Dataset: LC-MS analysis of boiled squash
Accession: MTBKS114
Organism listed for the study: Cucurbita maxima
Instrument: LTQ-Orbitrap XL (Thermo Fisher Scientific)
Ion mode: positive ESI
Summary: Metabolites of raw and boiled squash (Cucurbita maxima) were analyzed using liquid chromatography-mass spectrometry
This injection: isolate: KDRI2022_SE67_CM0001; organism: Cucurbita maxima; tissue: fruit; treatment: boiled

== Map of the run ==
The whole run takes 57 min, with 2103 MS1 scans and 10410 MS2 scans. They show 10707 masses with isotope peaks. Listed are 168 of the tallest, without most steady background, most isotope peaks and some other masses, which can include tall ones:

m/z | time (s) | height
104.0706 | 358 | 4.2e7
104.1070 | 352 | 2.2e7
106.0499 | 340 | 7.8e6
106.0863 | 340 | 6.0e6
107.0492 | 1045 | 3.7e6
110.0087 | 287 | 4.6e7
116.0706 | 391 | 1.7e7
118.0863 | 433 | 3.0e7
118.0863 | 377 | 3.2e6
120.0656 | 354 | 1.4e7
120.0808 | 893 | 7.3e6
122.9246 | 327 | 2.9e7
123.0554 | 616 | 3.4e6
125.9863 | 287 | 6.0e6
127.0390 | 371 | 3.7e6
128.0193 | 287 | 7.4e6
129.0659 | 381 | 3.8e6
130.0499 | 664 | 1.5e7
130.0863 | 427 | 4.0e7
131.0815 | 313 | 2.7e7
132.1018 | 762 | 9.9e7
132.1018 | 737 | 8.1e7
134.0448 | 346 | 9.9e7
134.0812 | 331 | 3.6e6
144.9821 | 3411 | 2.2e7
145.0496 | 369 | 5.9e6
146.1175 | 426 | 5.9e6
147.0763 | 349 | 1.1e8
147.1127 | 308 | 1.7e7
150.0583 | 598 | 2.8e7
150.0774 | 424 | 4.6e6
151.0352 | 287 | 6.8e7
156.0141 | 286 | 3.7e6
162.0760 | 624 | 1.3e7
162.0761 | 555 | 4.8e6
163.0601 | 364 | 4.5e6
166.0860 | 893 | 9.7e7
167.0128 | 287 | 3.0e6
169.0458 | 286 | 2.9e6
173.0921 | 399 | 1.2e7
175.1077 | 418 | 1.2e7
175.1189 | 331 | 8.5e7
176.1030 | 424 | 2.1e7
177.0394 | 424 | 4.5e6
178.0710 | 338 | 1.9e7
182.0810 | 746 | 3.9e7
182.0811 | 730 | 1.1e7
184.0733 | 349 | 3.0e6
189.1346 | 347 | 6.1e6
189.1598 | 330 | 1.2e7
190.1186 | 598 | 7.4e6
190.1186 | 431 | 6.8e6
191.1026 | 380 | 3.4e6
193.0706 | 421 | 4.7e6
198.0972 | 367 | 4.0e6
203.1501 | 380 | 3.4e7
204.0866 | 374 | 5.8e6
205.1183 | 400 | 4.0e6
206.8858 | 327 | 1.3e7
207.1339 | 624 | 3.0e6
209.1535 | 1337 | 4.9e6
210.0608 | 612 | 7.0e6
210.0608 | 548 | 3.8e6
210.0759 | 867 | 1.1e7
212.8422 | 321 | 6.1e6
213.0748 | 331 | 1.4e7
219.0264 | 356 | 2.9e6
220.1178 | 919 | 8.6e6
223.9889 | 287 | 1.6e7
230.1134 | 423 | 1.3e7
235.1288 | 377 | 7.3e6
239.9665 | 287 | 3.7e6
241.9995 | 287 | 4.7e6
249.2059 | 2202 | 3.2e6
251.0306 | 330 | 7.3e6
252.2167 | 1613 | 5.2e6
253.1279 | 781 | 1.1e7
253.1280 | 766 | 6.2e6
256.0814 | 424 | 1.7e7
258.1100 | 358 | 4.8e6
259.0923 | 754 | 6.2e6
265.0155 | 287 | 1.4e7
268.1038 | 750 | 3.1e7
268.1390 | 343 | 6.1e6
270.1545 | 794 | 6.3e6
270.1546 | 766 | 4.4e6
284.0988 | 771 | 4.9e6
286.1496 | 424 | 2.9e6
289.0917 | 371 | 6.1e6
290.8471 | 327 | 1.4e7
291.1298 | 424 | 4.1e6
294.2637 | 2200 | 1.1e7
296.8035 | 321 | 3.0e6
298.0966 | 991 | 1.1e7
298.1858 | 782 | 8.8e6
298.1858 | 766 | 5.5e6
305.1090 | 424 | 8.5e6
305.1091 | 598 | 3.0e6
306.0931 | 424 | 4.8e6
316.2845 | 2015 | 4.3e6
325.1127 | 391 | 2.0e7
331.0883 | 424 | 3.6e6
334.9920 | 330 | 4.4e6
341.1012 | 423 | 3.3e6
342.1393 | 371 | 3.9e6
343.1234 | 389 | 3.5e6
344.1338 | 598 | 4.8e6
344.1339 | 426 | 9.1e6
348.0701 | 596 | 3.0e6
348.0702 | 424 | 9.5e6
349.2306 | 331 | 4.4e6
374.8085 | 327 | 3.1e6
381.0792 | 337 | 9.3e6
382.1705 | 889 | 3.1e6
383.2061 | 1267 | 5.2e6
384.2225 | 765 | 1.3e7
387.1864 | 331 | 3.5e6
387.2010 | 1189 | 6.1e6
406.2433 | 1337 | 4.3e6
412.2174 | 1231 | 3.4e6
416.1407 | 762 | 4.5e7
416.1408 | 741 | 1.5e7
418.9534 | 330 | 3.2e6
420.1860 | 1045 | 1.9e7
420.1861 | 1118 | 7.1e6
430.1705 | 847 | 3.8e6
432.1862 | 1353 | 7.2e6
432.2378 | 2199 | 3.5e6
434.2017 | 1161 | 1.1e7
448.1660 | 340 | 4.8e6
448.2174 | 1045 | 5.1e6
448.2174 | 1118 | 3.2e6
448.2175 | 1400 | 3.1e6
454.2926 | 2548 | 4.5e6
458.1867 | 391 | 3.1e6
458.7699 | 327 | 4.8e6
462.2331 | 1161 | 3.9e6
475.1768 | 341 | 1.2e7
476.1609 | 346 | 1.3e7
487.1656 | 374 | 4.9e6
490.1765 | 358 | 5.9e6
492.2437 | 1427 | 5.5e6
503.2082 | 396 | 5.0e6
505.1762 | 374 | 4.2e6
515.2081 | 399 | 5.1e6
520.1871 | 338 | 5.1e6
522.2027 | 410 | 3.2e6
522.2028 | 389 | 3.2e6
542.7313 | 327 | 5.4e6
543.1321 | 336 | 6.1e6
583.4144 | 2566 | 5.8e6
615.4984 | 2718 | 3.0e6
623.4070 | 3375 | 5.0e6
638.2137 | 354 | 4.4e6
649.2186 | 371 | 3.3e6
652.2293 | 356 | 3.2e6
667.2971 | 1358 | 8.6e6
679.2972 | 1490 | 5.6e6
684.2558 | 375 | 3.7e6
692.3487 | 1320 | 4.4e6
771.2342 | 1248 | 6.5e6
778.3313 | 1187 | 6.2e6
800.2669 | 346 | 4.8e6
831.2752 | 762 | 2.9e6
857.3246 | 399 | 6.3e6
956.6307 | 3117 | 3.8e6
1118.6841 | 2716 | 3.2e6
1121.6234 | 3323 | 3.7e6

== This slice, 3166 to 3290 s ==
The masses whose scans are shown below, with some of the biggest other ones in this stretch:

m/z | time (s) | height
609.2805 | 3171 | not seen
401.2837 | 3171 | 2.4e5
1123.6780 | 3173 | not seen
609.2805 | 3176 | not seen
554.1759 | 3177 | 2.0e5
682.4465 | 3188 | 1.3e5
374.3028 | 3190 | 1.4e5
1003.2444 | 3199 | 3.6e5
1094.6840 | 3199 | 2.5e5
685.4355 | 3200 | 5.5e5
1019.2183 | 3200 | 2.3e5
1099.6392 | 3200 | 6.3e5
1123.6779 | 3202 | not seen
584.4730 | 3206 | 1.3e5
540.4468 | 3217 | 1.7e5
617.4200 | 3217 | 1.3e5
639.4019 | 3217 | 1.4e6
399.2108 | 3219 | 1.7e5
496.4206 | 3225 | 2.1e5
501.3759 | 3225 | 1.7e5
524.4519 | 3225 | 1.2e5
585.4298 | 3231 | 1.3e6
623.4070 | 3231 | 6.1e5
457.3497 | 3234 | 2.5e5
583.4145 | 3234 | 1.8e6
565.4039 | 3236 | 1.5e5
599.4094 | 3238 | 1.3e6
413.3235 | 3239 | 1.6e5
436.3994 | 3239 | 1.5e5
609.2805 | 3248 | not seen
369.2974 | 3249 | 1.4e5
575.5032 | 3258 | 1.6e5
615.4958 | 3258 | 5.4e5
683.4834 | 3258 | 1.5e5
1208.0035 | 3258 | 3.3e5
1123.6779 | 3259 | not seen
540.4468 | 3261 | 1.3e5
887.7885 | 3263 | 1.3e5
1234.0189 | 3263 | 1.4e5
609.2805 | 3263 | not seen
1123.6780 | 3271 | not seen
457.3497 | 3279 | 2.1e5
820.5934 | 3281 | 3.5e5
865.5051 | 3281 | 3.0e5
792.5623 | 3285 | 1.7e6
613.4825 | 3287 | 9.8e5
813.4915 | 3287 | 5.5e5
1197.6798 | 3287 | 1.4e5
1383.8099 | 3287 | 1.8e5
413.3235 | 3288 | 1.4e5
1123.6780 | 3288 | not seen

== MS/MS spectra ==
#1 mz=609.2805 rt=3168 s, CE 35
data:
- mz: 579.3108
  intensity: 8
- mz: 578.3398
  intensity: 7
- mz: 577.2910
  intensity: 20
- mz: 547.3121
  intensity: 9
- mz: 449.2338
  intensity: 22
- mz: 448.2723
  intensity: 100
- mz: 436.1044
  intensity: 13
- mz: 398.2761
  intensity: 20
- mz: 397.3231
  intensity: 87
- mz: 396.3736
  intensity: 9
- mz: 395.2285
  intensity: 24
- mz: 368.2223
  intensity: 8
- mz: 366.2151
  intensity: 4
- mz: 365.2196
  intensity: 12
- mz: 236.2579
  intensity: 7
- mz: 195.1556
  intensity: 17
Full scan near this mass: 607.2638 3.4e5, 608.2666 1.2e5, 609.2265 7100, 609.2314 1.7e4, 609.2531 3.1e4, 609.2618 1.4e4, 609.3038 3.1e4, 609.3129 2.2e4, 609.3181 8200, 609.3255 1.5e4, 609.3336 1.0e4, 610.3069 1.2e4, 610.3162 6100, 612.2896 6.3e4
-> Tentative composition C33H41N2O9+. This scan alone may not settle the call.

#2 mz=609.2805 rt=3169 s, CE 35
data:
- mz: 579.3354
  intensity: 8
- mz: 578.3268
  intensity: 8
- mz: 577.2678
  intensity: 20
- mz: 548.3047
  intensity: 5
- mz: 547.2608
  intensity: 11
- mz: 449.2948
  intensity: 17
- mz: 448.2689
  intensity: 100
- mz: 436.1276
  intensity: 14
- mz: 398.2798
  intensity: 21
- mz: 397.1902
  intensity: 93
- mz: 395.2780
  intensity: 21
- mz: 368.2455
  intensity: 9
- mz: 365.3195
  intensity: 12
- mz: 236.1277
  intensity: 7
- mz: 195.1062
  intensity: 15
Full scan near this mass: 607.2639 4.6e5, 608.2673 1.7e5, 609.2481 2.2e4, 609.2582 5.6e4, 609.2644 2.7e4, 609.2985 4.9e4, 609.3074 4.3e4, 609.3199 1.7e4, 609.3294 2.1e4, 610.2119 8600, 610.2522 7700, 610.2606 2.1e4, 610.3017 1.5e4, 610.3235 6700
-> Tentative composition C33H41N2O9+. This scan alone may not settle the call.

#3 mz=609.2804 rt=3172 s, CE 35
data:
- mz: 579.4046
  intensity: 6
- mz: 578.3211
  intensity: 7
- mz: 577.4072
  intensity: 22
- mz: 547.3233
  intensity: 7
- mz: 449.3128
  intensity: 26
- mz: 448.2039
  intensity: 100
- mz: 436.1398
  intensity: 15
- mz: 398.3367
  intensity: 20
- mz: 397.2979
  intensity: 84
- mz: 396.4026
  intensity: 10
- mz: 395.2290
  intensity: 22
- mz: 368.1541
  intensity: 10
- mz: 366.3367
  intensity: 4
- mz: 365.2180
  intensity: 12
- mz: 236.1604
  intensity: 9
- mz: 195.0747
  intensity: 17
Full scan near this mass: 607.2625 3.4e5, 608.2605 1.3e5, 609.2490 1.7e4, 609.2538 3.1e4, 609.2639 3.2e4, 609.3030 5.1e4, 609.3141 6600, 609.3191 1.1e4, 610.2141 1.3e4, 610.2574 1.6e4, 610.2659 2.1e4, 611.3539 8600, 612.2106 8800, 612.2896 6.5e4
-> Tentative composition C33H41N2O9+. This scan alone may not settle the call.

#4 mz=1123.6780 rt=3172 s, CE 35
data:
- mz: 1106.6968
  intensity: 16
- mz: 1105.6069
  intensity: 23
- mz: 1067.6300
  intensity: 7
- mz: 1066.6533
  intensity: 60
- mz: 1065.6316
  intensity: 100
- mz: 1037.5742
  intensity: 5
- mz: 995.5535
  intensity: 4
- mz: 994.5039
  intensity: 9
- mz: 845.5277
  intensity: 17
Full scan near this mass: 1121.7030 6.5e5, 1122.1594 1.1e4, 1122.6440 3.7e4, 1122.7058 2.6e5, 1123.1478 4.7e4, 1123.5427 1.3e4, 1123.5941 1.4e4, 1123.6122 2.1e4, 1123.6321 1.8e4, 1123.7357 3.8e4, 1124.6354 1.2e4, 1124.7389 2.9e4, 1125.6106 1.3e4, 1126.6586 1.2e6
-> C60H92N8NaO11+; most likely C60H92N8O11 as [M+Na]+. No structure assigned.
Assigned peaks:
m/z 1037.5742 C54H78N8NaO11+

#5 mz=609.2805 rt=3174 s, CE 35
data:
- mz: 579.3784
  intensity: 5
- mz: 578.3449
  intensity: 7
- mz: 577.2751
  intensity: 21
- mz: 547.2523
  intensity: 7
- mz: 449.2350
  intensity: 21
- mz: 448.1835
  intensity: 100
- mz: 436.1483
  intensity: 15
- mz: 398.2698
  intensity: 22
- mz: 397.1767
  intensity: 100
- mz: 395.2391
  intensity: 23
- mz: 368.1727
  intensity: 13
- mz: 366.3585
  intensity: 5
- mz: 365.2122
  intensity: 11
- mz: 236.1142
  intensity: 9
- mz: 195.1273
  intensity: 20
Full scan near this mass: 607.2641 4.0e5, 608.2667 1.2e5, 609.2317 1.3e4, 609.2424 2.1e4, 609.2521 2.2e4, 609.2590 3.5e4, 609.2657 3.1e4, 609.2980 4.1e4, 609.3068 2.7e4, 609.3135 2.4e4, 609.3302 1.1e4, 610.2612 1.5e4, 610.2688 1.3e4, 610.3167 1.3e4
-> Tentatively Reserpine, COC(=O)C1C2CC3c4[nH]c5cc(OC)ccc5c4CCN3CC2CC(OC(=O)c2cc(OC)c(OC)c(OC)c2)C1OC (C33H40N2O9, [M+H]+). This scan alone may not settle the call.
Chance of each structure for C33H40N2O9 [M+H]+:
Reserpine, COC(=O)C1C2CC3c4[nH]c5cc(OC)ccc5c4CCN3CC2CC(OC(=O)c2cc(OC)c(OC)c(OC)c2)C1OC, p=51%
Methoserpidine, COC(=O)C1C2CC3c4[nH]c5ccc(OC)cc5c4CCN3CC2CC(OC(=O)c2cc(OC)c(OC)c(OC)c2)C1OC, p=12%
not listed, p=37%
Assigned peaks:
m/z 236.1142 C9H18NO6+
m/z 365.2122 C24H29O3+
m/z 398.2698 C25H36NO3+

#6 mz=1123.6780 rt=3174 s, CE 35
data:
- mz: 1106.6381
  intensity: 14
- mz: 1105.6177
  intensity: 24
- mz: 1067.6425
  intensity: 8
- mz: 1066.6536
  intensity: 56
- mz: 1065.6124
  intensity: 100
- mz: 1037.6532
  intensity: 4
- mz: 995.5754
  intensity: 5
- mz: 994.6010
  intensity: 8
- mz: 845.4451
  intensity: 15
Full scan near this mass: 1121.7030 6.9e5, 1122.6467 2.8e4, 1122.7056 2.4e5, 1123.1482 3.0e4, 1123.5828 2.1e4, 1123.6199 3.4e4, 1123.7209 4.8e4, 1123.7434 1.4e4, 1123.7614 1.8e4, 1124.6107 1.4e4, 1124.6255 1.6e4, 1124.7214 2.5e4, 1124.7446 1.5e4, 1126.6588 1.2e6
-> C60H92N8NaO11+; most likely C60H92N8O11 as [M+Na]+. No structure assigned. This scan alone may not settle the call.
Chance of each structure for C60H92N8O11 [M+Na]+:
Aureobasidin A, CCC(C)C1NC(=O)C2CCCN2C(=O)C(Cc2ccccc2)N(C)C(=O)C(Cc2ccccc2)NC(=O)C(C(C)C)N(C)C(=O)C(C(C)CC)OC(=O)C(C(C)(C)O)N(C)C(=O)C(CC(C)C)NC(=O)C(C(C)C)N(C)C1=O, p=29%
not listed, p=71%

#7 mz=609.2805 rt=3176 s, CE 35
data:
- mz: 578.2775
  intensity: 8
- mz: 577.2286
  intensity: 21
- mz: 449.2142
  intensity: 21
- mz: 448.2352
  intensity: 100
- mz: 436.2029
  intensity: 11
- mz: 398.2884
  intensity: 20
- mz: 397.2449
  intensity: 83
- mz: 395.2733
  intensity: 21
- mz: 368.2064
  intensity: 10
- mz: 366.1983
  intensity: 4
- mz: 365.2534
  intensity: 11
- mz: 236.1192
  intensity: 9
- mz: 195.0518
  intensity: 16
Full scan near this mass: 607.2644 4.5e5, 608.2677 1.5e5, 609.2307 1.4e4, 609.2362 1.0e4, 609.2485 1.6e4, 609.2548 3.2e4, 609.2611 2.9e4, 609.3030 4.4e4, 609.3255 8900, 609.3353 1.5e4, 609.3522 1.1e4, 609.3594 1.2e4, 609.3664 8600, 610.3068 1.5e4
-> Tentatively Reserpine, COC(=O)C1C2CC3c4[nH]c5cc(OC)ccc5c4CCN3CC2CC(OC(=O)c2cc(OC)c(OC)c(OC)c2)C1OC (C33H40N2O9, [M+H]+). This scan alone may not settle the call.
Chance of each structure for C33H40N2O9 [M+H]+:
Reserpine, COC(=O)C1C2CC3c4[nH]c5cc(OC)ccc5c4CCN3CC2CC(OC(=O)c2cc(OC)c(OC)c(OC)c2)C1OC, p=51%
Methoserpidine, COC(=O)C1C2CC3c4[nH]c5ccc(OC)cc5c4CCN3CC2CC(OC(=O)c2cc(OC)c(OC)c(OC)c2)C1OC, p=14%
not listed, p=35%
Assigned peaks:
m/z 368.2064 C19H30NO6+
m/z 395.2733 C30H35+
m/z 448.2352 C24H34NO7+

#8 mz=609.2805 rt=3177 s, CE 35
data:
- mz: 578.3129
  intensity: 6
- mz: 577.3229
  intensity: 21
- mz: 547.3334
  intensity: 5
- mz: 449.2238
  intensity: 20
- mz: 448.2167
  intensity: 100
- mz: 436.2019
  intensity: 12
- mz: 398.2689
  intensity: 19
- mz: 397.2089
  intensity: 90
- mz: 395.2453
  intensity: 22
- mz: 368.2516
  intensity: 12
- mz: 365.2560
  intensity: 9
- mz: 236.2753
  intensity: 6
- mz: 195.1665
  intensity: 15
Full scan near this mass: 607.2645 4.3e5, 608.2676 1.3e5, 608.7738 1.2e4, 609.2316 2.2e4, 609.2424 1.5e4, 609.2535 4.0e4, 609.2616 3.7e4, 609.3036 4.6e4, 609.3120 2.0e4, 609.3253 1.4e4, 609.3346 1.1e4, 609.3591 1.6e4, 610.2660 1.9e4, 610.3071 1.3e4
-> Tentatively Reserpine, COC(=O)C1C2CC3c4[nH]c5cc(OC)ccc5c4CCN3CC2CC(OC(=O)c2cc(OC)c(OC)c(OC)c2)C1OC (C33H40N2O9, [M+H]+).
Chance of each structure for C33H40N2O9 [M+H]+:
Reserpine, COC(=O)C1C2CC3c4[nH]c5cc(OC)ccc5c4CCN3CC2CC(OC(=O)c2cc(OC)c(OC)c(OC)c2)C1OC, p=56%
not listed, p=44%
Assigned peaks:
m/z 398.2689 C25H36NO3+

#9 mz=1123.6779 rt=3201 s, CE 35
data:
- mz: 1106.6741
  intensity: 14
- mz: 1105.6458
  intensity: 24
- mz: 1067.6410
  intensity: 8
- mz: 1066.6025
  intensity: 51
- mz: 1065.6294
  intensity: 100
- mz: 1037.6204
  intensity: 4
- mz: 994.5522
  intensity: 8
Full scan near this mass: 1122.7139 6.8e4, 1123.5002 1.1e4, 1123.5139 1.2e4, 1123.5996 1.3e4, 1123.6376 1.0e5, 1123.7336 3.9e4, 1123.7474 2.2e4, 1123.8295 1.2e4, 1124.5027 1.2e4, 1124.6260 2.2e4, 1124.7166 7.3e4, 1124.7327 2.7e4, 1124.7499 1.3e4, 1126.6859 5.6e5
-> [M+Na]+ of C60H92N8O11; a weak lead is Aureobasidin A, CCC(C)C1NC(=O)C2CCCN2C(=O)C(Cc2ccccc2)N(C)C(=O)C(Cc2ccccc2)NC(=O)C(C(C)C)N(C)C(=O)C(C(C)CC)OC(=O)C(C(C)(C)O)N(C)C(=O)C(CC(C)C)NC(=O)C(C(C)C)N(C)C1=O or something close to it. This scan alone may not settle the call.
Assigned peaks:
m/z 994.5522 C54H77N5NaO11+

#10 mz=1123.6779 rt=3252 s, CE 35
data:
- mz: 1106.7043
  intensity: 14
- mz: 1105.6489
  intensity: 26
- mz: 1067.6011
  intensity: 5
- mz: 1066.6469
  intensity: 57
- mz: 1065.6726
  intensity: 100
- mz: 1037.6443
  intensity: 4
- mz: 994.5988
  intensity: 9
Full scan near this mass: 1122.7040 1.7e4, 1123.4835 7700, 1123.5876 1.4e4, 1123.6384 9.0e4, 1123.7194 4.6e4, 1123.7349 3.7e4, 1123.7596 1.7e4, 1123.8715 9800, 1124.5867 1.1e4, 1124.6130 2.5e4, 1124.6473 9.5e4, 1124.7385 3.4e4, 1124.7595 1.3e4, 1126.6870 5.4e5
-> [M+Na]+ of C60H92N8O11; a weak lead is Aureobasidin A, CCC(C)C1NC(=O)C2CCCN2C(=O)C(Cc2ccccc2)N(C)C(=O)C(Cc2ccccc2)NC(=O)C(C(C)C)N(C)C(=O)C(C(C)CC)OC(=O)C(C(C)(C)O)N(C)C(=O)C(CC(C)C)NC(=O)C(C(C)C)N(C)C1=O or something close to it. This scan alone may not settle the call.
Chance of each structure for C60H92N8O11 [M+Na]+:
Aureobasidin A, CCC(C)C1NC(=O)C2CCCN2C(=O)C(Cc2ccccc2)N(C)C(=O)C(Cc2ccccc2)NC(=O)C(C(C)C)N(C)C(=O)C(C(C)CC)OC(=O)C(C(C)(C)O)N(C)C(=O)C(CC(C)C)NC(=O)C(C(C)C)N(C)C1=O, p=14%
not listed, p=86%

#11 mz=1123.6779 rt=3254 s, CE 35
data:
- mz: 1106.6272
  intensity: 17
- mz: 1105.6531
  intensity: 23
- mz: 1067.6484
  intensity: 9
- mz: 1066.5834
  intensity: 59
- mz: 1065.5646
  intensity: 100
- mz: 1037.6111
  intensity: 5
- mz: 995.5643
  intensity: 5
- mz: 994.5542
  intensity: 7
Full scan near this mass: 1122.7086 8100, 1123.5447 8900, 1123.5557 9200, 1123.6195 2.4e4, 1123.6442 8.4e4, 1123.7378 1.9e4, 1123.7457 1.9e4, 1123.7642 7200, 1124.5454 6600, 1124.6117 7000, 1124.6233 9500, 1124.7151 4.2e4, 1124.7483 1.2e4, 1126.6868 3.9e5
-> Tentative composition C60H92N8NaO11+. This scan alone may not settle the call. Some main peaks are unassigned, so the spectrum may be mixed.

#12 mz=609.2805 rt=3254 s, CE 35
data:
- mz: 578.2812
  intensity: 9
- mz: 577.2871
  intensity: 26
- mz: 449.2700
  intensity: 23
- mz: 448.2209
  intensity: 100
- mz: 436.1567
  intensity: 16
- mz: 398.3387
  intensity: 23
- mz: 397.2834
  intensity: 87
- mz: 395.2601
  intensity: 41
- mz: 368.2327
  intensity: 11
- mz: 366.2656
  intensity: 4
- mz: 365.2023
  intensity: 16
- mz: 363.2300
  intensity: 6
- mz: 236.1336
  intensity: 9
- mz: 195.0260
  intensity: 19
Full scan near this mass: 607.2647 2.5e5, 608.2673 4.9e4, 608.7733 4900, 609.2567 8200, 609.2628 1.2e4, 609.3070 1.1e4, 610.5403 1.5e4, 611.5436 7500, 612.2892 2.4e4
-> Tentatively Reserpine, COC(=O)C1C2CC3c4[nH]c5cc(OC)ccc5c4CCN3CC2CC(OC(=O)c2cc(OC)c(OC)c(OC)c2)C1OC (C33H40N2O9, [M+H]+). This scan alone may not settle the call.
Chance of each structure for C33H40N2O9 [M+H]+:
Reserpine, COC(=O)C1C2CC3c4[nH]c5cc(OC)ccc5c4CCN3CC2CC(OC(=O)c2cc(OC)c(OC)c(OC)c2)C1OC, p=57%
Methoserpidine, COC(=O)C1C2CC3c4[nH]c5ccc(OC)cc5c4CCN3CC2CC(OC(=O)c2cc(OC)c(OC)c(OC)c2)C1OC, p=4%
not listed, p=39%
Assigned peaks:
m/z 195.0260 C4H7N2O7+
m/z 365.2023 C26H25N2+
m/z 395.2601 C26H35O3+
m/z 397.2834 C25H37N2O2+
m/z 436.1567 C21H26NO9+
m/z 449.2700 C29H37O4+

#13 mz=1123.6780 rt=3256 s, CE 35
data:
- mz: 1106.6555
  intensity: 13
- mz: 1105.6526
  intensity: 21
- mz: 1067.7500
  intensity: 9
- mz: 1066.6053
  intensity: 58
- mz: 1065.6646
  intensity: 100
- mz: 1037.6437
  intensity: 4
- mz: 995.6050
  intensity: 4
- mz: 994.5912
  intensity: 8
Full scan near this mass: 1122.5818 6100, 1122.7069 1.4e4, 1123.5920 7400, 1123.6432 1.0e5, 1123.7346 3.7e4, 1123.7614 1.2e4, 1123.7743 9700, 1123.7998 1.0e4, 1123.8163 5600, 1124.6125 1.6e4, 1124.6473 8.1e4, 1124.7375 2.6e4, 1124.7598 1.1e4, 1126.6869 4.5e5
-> [M+Na]+ of C60H92N8O11; a weak lead is Aureobasidin A, CCC(C)C1NC(=O)C2CCCN2C(=O)C(Cc2ccccc2)N(C)C(=O)C(Cc2ccccc2)NC(=O)C(C(C)C)N(C)C(=O)C(C(C)CC)OC(=O)C(C(C)(C)O)N(C)C(=O)C(CC(C)C)NC(=O)C(C(C)C)N(C)C1=O or something close to it. This scan alone may not settle the call.
Chance of each structure for C60H92N8O11 [M+Na]+:
Aureobasidin A, CCC(C)C1NC(=O)C2CCCN2C(=O)C(Cc2ccccc2)N(C)C(=O)C(Cc2ccccc2)NC(=O)C(C(C)C)N(C)C(=O)C(C(C)CC)OC(=O)C(C(C)(C)O)N(C)C(=O)C(CC(C)C)NC(=O)C(C(C)C)N(C)C1=O, p=14%
not listed, p=86%
Assigned peaks:
m/z 1106.6555 C60H89N7NaO11+

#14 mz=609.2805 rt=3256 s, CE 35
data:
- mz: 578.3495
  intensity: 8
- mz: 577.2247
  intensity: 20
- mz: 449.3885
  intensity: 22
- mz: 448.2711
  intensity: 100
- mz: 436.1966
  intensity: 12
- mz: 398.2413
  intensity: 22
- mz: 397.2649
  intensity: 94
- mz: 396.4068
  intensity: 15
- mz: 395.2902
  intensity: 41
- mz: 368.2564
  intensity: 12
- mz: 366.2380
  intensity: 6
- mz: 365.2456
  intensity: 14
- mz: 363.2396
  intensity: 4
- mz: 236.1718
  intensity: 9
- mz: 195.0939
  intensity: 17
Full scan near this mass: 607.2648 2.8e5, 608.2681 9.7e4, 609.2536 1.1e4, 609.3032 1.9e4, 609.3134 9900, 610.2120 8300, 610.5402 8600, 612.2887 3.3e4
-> Tentative composition C33H41N2O9+. This scan alone may not settle the call.

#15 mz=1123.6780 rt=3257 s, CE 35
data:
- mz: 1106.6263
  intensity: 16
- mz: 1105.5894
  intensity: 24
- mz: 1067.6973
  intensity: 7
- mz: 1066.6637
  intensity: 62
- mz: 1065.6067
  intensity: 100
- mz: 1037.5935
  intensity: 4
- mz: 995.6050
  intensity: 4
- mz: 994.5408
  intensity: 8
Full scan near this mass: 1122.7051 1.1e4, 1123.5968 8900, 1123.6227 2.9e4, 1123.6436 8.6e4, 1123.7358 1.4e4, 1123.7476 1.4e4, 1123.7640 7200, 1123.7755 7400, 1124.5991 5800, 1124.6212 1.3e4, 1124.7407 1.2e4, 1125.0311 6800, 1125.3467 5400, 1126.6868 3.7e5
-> [M+Na]+ of C60H92N8O11; a weak lead is Aureobasidin A, CCC(C)C1NC(=O)C2CCCN2C(=O)C(Cc2ccccc2)N(C)C(=O)C(Cc2ccccc2)NC(=O)C(C(C)C)N(C)C(=O)C(C(C)CC)OC(=O)C(C(C)(C)O)N(C)C(=O)C(CC(C)C)NC(=O)C(C(C)C)N(C)C1=O or something close to it. This scan alone may not settle the call.
Chance of each structure for C60H92N8O11 [M+Na]+:
Aureobasidin A, CCC(C)C1NC(=O)C2CCCN2C(=O)C(Cc2ccccc2)N(C)C(=O)C(Cc2ccccc2)NC(=O)C(C(C)C)N(C)C(=O)C(C(C)CC)OC(=O)C(C(C)(C)O)N(C)C(=O)C(CC(C)C)NC(=O)C(C(C)C)N(C)C1=O, p=14%
not listed, p=86%
Assigned peaks:
m/z 1037.5935 C56H82N6NaO11+
m/z 1065.6067 C56H82N8NaO11+

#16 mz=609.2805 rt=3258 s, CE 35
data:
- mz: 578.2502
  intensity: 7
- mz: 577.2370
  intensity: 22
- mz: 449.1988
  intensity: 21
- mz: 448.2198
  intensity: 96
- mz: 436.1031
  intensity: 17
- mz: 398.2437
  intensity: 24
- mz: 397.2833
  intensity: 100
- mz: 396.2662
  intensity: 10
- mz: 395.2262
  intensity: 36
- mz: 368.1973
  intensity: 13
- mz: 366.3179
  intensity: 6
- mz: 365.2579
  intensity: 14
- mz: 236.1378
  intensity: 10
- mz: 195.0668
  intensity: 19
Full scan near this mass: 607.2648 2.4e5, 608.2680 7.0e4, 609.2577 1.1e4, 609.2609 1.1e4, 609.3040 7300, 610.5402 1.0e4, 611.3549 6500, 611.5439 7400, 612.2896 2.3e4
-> Tentatively Reserpine, COC(=O)C1C2CC3c4[nH]c5cc(OC)ccc5c4CCN3CC2CC(OC(=O)c2cc(OC)c(OC)c(OC)c2)C1OC (C33H40N2O9, [M+H]+). This scan alone may not settle the call.
Chance of each structure for C33H40N2O9 [M+H]+:
Reserpine, COC(=O)C1C2CC3c4[nH]c5cc(OC)ccc5c4CCN3CC2CC(OC(=O)c2cc(OC)c(OC)c(OC)c2)C1OC, p=50%
Methoserpidine, COC(=O)C1C2CC3c4[nH]c5ccc(OC)cc5c4CCN3CC2CC(OC(=O)c2cc(OC)c(OC)c(OC)c2)C1OC, p=14%
COC(=O)C1=C(OC)C(OC(=O)c2cc(OC)c(OC)c(OC)c2)CC2CN3CCC4c5ccc(OC)cc5NC4C3CC12, p=3%
not listed, p=33%
Assigned peaks:
m/z 195.0668 C10H11O4+
m/z 365.2579 C24H33N2O+
m/z 397.2833 C25H37N2O2+
m/z 436.1031 C23H18NO8+

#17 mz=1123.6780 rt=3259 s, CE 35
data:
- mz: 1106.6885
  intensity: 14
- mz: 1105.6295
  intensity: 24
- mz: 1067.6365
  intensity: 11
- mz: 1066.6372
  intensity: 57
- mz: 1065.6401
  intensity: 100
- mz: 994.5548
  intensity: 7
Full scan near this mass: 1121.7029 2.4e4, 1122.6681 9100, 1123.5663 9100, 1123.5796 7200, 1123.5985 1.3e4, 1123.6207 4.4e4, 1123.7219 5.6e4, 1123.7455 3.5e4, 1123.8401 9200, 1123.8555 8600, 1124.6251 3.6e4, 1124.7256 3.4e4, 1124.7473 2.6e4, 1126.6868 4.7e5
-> Tentative composition C60H92N8NaO11+.

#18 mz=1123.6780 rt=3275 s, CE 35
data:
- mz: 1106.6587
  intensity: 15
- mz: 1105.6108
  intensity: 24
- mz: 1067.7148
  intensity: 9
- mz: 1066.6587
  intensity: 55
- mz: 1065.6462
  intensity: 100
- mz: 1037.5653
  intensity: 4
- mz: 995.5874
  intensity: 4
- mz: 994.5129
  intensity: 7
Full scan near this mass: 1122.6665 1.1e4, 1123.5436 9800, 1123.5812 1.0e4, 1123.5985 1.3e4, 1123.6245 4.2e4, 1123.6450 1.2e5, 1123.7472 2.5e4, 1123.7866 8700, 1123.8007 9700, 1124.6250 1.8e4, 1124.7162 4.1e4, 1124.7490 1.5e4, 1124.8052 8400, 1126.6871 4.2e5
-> Tentative composition C60H92N8NaO11+.

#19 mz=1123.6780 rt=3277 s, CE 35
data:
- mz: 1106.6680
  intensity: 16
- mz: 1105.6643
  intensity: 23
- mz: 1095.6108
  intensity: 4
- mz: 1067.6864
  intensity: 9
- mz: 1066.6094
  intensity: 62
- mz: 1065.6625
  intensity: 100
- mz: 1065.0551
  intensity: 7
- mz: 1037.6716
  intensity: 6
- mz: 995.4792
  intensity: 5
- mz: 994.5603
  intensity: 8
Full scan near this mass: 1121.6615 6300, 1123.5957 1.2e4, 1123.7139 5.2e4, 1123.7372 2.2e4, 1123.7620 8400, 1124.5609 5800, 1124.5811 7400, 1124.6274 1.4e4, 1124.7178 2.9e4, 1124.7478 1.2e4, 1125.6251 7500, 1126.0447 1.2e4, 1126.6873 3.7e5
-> C60H92N8NaO11+; most likely C60H92N8O11 as [M+Na]+. No structure assigned. This scan alone may not settle the call.
Chance of each structure for C60H92N8O11 [M+Na]+:
Aureobasidin A, CCC(C)C1NC(=O)C2CCCN2C(=O)C(Cc2ccccc2)N(C)C(=O)C(Cc2ccccc2)NC(=O)C(C(C)C)N(C)C(=O)C(C(C)CC)OC(=O)C(C(C)(C)O)N(C)C(=O)C(CC(C)C)NC(=O)C(C(C)C)N(C)C1=O, p=29%
not listed, p=71%
Assigned peaks:
m/z 1105.6643 C60H90N8NaO10+

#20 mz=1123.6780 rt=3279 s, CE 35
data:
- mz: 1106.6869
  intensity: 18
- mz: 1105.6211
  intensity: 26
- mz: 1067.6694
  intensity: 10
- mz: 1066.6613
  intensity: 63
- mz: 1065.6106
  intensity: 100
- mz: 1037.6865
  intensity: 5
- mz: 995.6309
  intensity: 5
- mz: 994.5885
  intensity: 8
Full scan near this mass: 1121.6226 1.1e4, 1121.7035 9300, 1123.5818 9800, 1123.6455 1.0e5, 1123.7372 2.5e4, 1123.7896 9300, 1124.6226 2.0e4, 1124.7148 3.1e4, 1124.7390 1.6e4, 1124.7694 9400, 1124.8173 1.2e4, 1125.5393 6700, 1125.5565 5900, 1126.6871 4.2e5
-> C60H92N8NaO11+; most likely C60H92N8O11 as [M+Na]+. No structure assigned. This scan alone may not settle the call.
Chance of each structure for C60H92N8O11 [M+Na]+:
Aureobasidin A, CCC(C)C1NC(=O)C2CCCN2C(=O)C(Cc2ccccc2)N(C)C(=O)C(Cc2ccccc2)NC(=O)C(C(C)C)N(C)C(=O)C(C(C)CC)OC(=O)C(C(C)(C)O)N(C)C(=O)C(CC(C)C)NC(=O)C(C(C)C)N(C)C1=O, p=29%
not listed, p=71%

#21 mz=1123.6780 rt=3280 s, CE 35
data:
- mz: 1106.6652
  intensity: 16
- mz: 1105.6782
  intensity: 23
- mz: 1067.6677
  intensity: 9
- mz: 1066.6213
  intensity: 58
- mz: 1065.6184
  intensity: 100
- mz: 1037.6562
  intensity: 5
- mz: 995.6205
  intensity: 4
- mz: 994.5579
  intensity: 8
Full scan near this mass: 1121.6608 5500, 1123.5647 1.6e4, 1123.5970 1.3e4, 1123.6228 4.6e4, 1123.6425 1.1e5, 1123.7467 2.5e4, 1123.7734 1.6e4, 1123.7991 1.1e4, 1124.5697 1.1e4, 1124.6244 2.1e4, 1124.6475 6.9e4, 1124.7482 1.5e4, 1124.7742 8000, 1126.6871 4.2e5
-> C60H92N8NaO11+; most likely C60H92N8O11 as [M+Na]+. No structure assigned. This scan alone may not settle the call.
Chance of each structure for C60H92N8O11 [M+Na]+:
Aureobasidin A, CCC(C)C1NC(=O)C2CCCN2C(=O)C(Cc2ccccc2)N(C)C(=O)C(Cc2ccccc2)NC(=O)C(C(C)C)N(C)C(=O)C(C(C)CC)OC(=O)C(C(C)(C)O)N(C)C(=O)C(CC(C)C)NC(=O)C(C(C)C)N(C)C1=O, p=29%
not listed, p=71%
Assigned peaks:
m/z 1065.6184 C58H86N6NaO11+
m/z 1066.6213 C57H85N7NaO11+
m/z 1105.6782 C60H90N8NaO10+

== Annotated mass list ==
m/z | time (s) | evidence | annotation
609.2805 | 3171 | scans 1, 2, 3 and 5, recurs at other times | tentatively Reserpine, C33H40N2O9 [M+H]+, often an added standard (not in the survey scan, so doubtful) (perhaps background, or a peak's tail)
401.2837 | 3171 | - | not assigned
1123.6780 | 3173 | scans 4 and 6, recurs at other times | probably C60H92N8O11 [M+Na]+ (not in the survey scan, so doubtful) (perhaps background, or a peak's tail)
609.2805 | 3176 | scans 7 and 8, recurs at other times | tentatively Reserpine, C33H40N2O9 [M+H]+, often an added standard (not in the survey scan, so doubtful) (perhaps background, or a peak's tail)
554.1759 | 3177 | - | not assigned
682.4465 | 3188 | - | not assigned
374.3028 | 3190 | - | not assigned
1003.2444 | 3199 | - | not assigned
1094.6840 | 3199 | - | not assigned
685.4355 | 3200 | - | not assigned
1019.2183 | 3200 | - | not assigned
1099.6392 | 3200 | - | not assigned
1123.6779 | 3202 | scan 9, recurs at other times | tentatively Aureobasidin A or an isomer, C60H92N8O11 [M+Na]+ (not in the survey scan, so doubtful) (perhaps background, or a peak's tail)
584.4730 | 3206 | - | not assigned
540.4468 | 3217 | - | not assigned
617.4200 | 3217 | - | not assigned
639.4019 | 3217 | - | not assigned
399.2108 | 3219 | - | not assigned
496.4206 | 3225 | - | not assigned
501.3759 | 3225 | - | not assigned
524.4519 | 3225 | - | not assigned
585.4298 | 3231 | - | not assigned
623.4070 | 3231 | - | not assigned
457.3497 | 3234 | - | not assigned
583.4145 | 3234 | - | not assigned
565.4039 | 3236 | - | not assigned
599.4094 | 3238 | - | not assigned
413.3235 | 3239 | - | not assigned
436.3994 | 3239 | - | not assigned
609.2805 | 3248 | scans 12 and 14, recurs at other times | tentatively Reserpine, C33H40N2O9 [M+H]+, often an added standard (not in the survey scan, so doubtful) (perhaps background, or a peak's tail)
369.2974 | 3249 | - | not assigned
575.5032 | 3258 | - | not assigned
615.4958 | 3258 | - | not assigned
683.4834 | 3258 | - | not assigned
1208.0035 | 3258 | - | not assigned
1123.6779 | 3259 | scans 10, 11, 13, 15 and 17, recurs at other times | tentatively Aureobasidin A or an isomer, C60H92N8O11 [M+Na]+ (not in the survey scan, so doubtful) (perhaps background, or a peak's tail)
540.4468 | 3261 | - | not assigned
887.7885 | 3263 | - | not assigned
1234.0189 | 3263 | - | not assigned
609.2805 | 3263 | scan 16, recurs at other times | tentatively Reserpine, C33H40N2O9 [M+H]+, often an added standard (not in the survey scan, so doubtful) (perhaps background, or a peak's tail)
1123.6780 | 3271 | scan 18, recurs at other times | tentatively C60H92N8NaO11+ (not in the survey scan, so doubtful) (perhaps background, or a peak's tail)
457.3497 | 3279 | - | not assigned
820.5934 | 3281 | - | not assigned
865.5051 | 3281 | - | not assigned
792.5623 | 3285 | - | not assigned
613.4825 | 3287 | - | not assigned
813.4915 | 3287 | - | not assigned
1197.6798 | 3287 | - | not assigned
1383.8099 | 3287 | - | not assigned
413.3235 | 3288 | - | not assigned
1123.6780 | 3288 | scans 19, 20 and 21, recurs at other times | probably C60H92N8O11 [M+Na]+ (not in the survey scan, so doubtful) (perhaps background, or a peak's tail)